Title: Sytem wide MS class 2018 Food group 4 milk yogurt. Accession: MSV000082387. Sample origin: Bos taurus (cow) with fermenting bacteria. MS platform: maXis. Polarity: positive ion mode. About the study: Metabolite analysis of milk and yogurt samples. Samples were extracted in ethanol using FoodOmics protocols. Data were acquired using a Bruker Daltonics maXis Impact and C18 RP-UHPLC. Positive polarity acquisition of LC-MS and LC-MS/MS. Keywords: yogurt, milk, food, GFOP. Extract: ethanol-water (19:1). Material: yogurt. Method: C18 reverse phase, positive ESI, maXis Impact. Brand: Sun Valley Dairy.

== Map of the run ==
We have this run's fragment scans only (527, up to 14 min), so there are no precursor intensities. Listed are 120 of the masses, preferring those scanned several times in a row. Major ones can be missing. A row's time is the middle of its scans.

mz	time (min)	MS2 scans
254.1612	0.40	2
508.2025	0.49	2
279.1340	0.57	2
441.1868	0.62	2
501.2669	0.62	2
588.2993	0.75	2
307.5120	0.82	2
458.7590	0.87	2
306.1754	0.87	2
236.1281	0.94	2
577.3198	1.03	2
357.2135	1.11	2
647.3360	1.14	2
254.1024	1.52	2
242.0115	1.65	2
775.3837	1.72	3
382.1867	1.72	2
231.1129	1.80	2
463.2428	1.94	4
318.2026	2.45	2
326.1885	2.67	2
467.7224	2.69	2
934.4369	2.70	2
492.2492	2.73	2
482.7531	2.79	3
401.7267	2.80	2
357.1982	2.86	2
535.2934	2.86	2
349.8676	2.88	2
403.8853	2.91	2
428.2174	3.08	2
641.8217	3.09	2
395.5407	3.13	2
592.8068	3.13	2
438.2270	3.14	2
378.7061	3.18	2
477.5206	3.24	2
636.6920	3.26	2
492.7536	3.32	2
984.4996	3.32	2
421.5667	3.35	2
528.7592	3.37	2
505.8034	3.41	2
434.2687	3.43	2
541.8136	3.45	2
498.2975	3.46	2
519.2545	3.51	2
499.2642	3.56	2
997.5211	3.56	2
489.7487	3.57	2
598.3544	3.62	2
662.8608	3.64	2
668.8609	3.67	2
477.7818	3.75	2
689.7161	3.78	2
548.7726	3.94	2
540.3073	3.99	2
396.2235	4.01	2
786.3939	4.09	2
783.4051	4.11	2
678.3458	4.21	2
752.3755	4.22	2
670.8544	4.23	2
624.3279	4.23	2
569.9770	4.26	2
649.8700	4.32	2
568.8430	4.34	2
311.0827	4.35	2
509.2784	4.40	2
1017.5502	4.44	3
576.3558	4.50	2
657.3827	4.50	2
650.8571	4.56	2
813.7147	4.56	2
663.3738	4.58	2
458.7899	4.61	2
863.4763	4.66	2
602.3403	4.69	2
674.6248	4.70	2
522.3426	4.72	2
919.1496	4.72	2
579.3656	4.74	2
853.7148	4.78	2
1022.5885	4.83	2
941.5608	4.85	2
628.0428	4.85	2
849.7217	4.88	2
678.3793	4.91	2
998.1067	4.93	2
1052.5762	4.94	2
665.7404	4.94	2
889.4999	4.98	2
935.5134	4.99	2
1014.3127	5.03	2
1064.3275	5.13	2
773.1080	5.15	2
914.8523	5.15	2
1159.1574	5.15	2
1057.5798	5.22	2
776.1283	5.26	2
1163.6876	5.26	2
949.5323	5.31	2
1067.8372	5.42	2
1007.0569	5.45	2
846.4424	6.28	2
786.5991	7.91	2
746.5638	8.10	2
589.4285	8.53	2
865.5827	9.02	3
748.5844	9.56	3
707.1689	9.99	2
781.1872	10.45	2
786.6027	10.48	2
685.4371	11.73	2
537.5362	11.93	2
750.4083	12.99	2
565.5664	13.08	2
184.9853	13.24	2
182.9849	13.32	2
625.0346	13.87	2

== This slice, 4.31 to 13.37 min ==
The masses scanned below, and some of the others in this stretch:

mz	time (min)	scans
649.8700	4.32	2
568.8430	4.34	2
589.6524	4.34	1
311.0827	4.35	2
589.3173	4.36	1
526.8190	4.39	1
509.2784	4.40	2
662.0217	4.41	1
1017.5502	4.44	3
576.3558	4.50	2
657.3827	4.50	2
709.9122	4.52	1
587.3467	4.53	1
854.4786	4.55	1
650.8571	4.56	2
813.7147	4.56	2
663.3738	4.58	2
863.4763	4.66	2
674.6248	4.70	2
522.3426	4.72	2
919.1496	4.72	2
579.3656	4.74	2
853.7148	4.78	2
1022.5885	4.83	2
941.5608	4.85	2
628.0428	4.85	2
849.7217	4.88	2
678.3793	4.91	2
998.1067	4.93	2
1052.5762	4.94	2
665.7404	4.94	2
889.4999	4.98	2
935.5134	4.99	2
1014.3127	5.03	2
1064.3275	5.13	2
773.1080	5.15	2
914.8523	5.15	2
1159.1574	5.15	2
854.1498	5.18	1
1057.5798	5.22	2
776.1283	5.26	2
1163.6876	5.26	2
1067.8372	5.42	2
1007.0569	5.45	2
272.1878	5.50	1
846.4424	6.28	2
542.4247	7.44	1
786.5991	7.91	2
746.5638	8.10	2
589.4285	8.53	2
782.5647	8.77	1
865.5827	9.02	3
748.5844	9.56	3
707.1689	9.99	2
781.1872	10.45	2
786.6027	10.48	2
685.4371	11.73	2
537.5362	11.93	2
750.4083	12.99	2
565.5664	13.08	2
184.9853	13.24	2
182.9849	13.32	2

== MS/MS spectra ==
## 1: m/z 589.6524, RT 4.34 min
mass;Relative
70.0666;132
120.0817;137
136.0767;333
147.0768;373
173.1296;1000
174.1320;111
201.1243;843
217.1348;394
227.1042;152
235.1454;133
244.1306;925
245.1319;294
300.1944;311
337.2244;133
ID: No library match. No formula scored well. Small ions: 147.0768 C5H11N2O3+.

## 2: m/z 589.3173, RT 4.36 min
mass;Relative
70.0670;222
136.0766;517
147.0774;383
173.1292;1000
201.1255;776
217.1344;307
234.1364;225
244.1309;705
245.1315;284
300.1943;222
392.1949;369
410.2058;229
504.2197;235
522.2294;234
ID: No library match. No formula scored well.

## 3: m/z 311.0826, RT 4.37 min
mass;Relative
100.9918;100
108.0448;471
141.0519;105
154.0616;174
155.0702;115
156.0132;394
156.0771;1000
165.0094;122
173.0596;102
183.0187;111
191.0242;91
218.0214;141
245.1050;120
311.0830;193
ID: Likely Sulfadimethoxine, COc1cc(NS(=O)(=O)c2ccc(N)cc2)nc(OC)n1 (C12H14N4O4S, [M+H]+). (p = 0.76). Likely class: Benzene and substituted derivatives.
Peak formulas, by exact mass:
108.0448: C6H6NO+
154.0616: C6H8N3O2+
155.0702: C8H11O3+
156.0771: C6H10N3O2+
311.0830: C12H15N4O4S+ (precursor)
Possible structures for C12H14N4O4S [M+H]+ (probability):
Sulfadimethoxine, COc1cc(NS(=O)(=O)c2ccc(N)cc2)nc(OC)n1 76%
sulphamoprine, COc1cc(OC)nc(NS(=O)(=O)c2ccc(N)cc2)n1 9%
Sulfadoxine, COc1ncnc(NS(=O)(=O)c2ccc(N)cc2)c1OC 5%
something else 10%

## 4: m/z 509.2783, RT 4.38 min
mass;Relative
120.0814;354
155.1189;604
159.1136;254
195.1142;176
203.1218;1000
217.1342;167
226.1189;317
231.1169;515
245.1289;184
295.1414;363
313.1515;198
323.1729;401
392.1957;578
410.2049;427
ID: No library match. No formula scored well. Small ions: 120.0814 C8H10N+. Possible markers: 120.0814 (phenylalanine immonium).

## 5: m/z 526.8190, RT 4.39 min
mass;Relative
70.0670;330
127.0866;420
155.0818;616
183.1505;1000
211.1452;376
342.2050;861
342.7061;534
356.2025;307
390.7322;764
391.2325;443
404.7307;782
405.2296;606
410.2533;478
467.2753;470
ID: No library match. No formula scored well. Small ions: 155.0818 C7H11N2O2+, 127.0866 C6H11N2O+.

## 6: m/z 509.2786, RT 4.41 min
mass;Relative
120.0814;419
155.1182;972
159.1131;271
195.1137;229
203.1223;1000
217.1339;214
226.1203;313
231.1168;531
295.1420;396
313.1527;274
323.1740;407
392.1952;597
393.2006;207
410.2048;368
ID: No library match. No formula scored well. Small ions: 159.1131 C7H15N2O2+, 155.1182 C8H15N2O+, 120.0814 C8H10N+. Possible markers: 120.0814 (phenylalanine immonium).

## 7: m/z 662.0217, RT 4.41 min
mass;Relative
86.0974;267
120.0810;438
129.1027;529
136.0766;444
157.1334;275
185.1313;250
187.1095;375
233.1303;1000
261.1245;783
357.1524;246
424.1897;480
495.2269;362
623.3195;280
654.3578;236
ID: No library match. No formula scored well. Small ions: 157.1334 C8H17N2O+, 129.1027 C6H13N2O+, 120.0810 C8H10N+. Possible markers: 120.0810 (phenylalanine immonium).

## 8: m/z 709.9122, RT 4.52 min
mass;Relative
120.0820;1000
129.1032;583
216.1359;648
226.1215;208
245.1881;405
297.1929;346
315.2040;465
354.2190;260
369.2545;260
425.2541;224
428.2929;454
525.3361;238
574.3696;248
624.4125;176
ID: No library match. No formula scored well.

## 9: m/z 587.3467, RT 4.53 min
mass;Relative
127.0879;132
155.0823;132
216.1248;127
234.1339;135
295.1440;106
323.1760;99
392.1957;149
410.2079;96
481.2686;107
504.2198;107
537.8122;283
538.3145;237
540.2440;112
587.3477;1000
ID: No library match. No formula scored well.

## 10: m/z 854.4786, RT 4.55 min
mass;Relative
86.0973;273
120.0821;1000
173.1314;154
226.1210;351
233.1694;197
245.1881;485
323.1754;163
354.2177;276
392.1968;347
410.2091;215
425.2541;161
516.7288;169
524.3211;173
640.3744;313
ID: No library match. No formula scored well.

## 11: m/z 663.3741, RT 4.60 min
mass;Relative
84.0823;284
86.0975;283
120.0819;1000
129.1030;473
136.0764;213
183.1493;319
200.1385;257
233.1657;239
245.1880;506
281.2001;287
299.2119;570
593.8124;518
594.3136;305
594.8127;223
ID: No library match. No formula scored well.

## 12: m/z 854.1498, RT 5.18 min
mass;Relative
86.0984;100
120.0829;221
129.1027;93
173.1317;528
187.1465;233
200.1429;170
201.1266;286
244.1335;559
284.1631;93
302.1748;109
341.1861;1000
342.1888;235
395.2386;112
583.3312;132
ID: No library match. No formula scored well. Small ions: 173.1317 C13H17+, 129.1027 C6H13N2O+.

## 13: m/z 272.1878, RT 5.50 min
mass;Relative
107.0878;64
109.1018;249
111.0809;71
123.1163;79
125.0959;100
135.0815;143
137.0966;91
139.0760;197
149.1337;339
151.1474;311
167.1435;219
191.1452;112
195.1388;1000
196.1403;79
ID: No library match. No formula scored well. Small ions: 167.1435 C11H19O+, 151.1474 C11H19+, 137.0966 C9H13O+, 123.1163 C9H15+, 111.0809 C7H11O+.

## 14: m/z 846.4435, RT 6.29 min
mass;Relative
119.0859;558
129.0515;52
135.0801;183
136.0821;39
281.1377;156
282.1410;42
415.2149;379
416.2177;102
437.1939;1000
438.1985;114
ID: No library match. No formula scored well. Small ions: 135.0801 C9H11O+, 119.0859 C9H11+.

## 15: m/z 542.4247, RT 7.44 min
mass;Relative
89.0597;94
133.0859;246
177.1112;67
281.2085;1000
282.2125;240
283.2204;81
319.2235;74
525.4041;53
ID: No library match. No formula scored well. Small ions: 133.0859 C6H13O3+, 89.0597 C4H9O2+. Possible markers: 133.0859 (polyethylene glycol unit).

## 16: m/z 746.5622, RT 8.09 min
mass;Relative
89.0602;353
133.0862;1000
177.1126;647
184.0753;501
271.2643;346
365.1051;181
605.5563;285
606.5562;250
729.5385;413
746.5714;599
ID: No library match. No formula scored well. Small ions: 133.0862 C6H13O3+, 89.0602 C4H9O2+. Possible markers: 133.0862 (polyethylene glycol unit), 89.0602 (polyethylene glycol unit).

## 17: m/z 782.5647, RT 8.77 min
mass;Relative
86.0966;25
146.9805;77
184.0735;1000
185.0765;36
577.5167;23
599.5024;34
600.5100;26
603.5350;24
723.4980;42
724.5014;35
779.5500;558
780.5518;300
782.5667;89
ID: Ion formula probably C42H82NNaO8P+. (p = 0.56) Likely class: Glycerophospholipids.

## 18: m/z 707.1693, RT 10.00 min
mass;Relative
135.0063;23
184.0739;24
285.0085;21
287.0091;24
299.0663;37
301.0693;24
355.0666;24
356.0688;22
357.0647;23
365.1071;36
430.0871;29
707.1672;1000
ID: Likely siloxane background ion. A better scan would help confirm this. (p = 0.93)

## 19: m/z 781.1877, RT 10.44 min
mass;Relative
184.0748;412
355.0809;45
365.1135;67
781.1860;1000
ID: Likely siloxane background ion. A better scan would help confirm this. (p = 0.93)

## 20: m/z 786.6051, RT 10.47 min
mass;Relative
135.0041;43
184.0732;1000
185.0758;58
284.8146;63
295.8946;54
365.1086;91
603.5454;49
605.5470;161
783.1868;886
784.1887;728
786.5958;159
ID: Composition C44H85NO8P+; not identified further.

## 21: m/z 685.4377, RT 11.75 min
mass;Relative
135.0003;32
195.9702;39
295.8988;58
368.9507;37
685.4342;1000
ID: Composition C42H63NaO4P+; not identified further. This ion alone may not settle the call.

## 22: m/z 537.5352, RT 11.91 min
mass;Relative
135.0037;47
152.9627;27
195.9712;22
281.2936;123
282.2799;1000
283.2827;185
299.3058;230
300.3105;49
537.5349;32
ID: [M+H]+ of C34H68N2O2; a weak lead is N-[2-(hexadecanoylamino)ethyl]hexadecanamide, CCCCCCCCCCCCCCCC(=O)NCCNC(=O)CCCCCCCCCCCCCCC or something close to it. (p = 0.68).
Peak formulas, by exact mass:
282.2799: C18H36NO+
299.3058: C18H39N2O+
537.5349: C34H69N2O2+ (precursor)

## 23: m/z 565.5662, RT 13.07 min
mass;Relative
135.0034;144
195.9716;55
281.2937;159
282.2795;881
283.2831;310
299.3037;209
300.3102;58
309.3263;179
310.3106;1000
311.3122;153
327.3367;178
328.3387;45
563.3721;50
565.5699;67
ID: Likely N-[2-(hexadecanoylamino)ethyl]octadecanamide, CCCCCCCCCCCCCCCCCC(=O)NCCNC(=O)CCCCCCCCCCCCCCC or a close isomer (C36H72N2O2, [M+H]+). (p = 0.73). Likely class: Fatty Acyls.
Peak formulas, by exact mass:
282.2795: C18H36NO+
309.3263: C20H41N2+
310.3106: C20H40NO+
327.3367: C20H43N2O+
565.5699: C36H73N2O2+ (precursor)

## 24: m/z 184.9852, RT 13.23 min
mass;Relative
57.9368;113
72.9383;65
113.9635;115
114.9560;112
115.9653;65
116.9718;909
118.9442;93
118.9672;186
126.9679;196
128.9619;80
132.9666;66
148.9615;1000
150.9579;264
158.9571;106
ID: Likely inorganic or metal-containing ion. (p = 0.80)

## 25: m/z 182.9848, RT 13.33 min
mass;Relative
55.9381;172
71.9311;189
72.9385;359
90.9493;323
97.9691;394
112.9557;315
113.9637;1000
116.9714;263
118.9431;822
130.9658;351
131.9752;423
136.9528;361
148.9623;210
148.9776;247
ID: Likely inorganic or metal-containing ion. (p = 0.80)

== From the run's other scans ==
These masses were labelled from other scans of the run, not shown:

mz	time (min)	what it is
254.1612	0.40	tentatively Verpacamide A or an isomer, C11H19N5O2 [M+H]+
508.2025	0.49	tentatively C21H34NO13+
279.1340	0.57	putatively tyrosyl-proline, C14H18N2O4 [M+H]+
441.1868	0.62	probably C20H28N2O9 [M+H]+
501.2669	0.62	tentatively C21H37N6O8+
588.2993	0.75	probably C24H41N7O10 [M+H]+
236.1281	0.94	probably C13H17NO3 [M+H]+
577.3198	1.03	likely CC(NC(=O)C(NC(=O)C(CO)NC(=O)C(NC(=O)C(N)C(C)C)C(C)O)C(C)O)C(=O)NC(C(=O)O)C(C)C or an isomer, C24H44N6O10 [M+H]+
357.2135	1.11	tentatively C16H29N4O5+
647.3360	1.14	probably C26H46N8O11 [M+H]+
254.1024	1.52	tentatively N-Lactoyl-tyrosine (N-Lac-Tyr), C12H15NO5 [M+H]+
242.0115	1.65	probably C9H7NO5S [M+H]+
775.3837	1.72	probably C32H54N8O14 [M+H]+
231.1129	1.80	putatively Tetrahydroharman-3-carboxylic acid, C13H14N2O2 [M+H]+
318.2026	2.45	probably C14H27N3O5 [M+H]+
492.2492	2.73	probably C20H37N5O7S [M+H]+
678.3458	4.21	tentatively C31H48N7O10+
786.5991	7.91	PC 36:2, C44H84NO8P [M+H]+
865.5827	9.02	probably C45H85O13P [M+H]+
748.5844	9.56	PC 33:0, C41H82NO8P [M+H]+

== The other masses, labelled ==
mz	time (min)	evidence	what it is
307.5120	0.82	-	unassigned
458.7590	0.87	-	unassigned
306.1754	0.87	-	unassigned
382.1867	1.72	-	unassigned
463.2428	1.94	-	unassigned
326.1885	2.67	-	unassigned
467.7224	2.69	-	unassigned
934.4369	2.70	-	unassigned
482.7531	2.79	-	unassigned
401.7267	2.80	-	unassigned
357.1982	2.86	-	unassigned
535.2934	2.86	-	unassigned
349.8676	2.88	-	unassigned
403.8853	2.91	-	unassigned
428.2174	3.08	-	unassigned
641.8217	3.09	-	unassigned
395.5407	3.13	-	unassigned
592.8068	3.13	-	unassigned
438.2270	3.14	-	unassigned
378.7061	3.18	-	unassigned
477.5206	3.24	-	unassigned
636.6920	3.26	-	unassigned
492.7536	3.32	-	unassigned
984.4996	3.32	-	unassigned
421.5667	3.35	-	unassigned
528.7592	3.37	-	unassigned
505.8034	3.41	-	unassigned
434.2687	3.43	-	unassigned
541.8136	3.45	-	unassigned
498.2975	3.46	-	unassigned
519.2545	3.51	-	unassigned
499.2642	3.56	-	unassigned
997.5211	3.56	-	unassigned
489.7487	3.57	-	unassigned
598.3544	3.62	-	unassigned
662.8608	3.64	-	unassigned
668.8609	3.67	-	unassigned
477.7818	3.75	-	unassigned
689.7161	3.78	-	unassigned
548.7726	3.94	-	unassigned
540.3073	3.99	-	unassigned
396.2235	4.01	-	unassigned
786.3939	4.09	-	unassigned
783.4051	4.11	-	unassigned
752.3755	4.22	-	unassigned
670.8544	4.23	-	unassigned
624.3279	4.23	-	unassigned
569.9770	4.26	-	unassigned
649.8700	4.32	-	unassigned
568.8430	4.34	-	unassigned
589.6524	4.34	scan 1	unassigned
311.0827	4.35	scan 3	likely Sulfadimethoxine, C12H14N4O4S [M+H]+, often an added standard
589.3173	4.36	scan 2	unassigned
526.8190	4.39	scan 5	unassigned
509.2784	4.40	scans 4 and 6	unassigned
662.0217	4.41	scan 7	unassigned
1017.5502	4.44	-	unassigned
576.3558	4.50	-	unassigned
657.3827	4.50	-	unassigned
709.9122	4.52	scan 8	unassigned
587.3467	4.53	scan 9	unassigned
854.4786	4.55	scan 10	unassigned
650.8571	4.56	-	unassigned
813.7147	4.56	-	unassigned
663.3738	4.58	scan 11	unassigned
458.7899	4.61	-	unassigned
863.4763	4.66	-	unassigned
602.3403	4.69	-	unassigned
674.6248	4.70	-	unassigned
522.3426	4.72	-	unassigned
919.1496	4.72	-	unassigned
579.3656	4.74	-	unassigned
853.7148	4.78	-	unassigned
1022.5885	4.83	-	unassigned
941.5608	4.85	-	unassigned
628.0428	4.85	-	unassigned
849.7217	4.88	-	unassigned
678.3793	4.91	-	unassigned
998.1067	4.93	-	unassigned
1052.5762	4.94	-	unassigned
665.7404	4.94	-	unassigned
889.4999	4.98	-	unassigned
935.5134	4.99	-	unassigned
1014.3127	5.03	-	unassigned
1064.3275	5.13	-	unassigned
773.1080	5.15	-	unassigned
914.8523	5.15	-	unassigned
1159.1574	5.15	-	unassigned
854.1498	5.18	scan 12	unassigned
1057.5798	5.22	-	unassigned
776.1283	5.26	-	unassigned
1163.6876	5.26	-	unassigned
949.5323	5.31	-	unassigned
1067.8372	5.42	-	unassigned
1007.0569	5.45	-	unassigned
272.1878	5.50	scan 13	unassigned
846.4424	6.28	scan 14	unassigned
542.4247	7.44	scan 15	unassigned
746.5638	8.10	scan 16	unassigned
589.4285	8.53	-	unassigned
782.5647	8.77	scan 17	tentatively C42H82NNaO8P+
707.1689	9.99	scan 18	probably a siloxane background ion
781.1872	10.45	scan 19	probably a siloxane background ion
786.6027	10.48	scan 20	probably C44H85NO8P+
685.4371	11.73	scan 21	probably C42H63NaO4P+
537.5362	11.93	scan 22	tentatively N-[2-(hexadecanoylamino)ethyl]hexadecanamide or an isomer, C34H68N2O2 [M+H]+, usually a lab contaminant
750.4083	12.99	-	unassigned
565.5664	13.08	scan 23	likely N-[2-(hexadecanoylamino)ethyl]octadecanamide or an isomer, C36H72N2O2 [M+H]+, usually a lab contaminant
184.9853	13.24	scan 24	probably an inorganic or metal-containing ion
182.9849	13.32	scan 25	probably an inorganic or metal-containing ion
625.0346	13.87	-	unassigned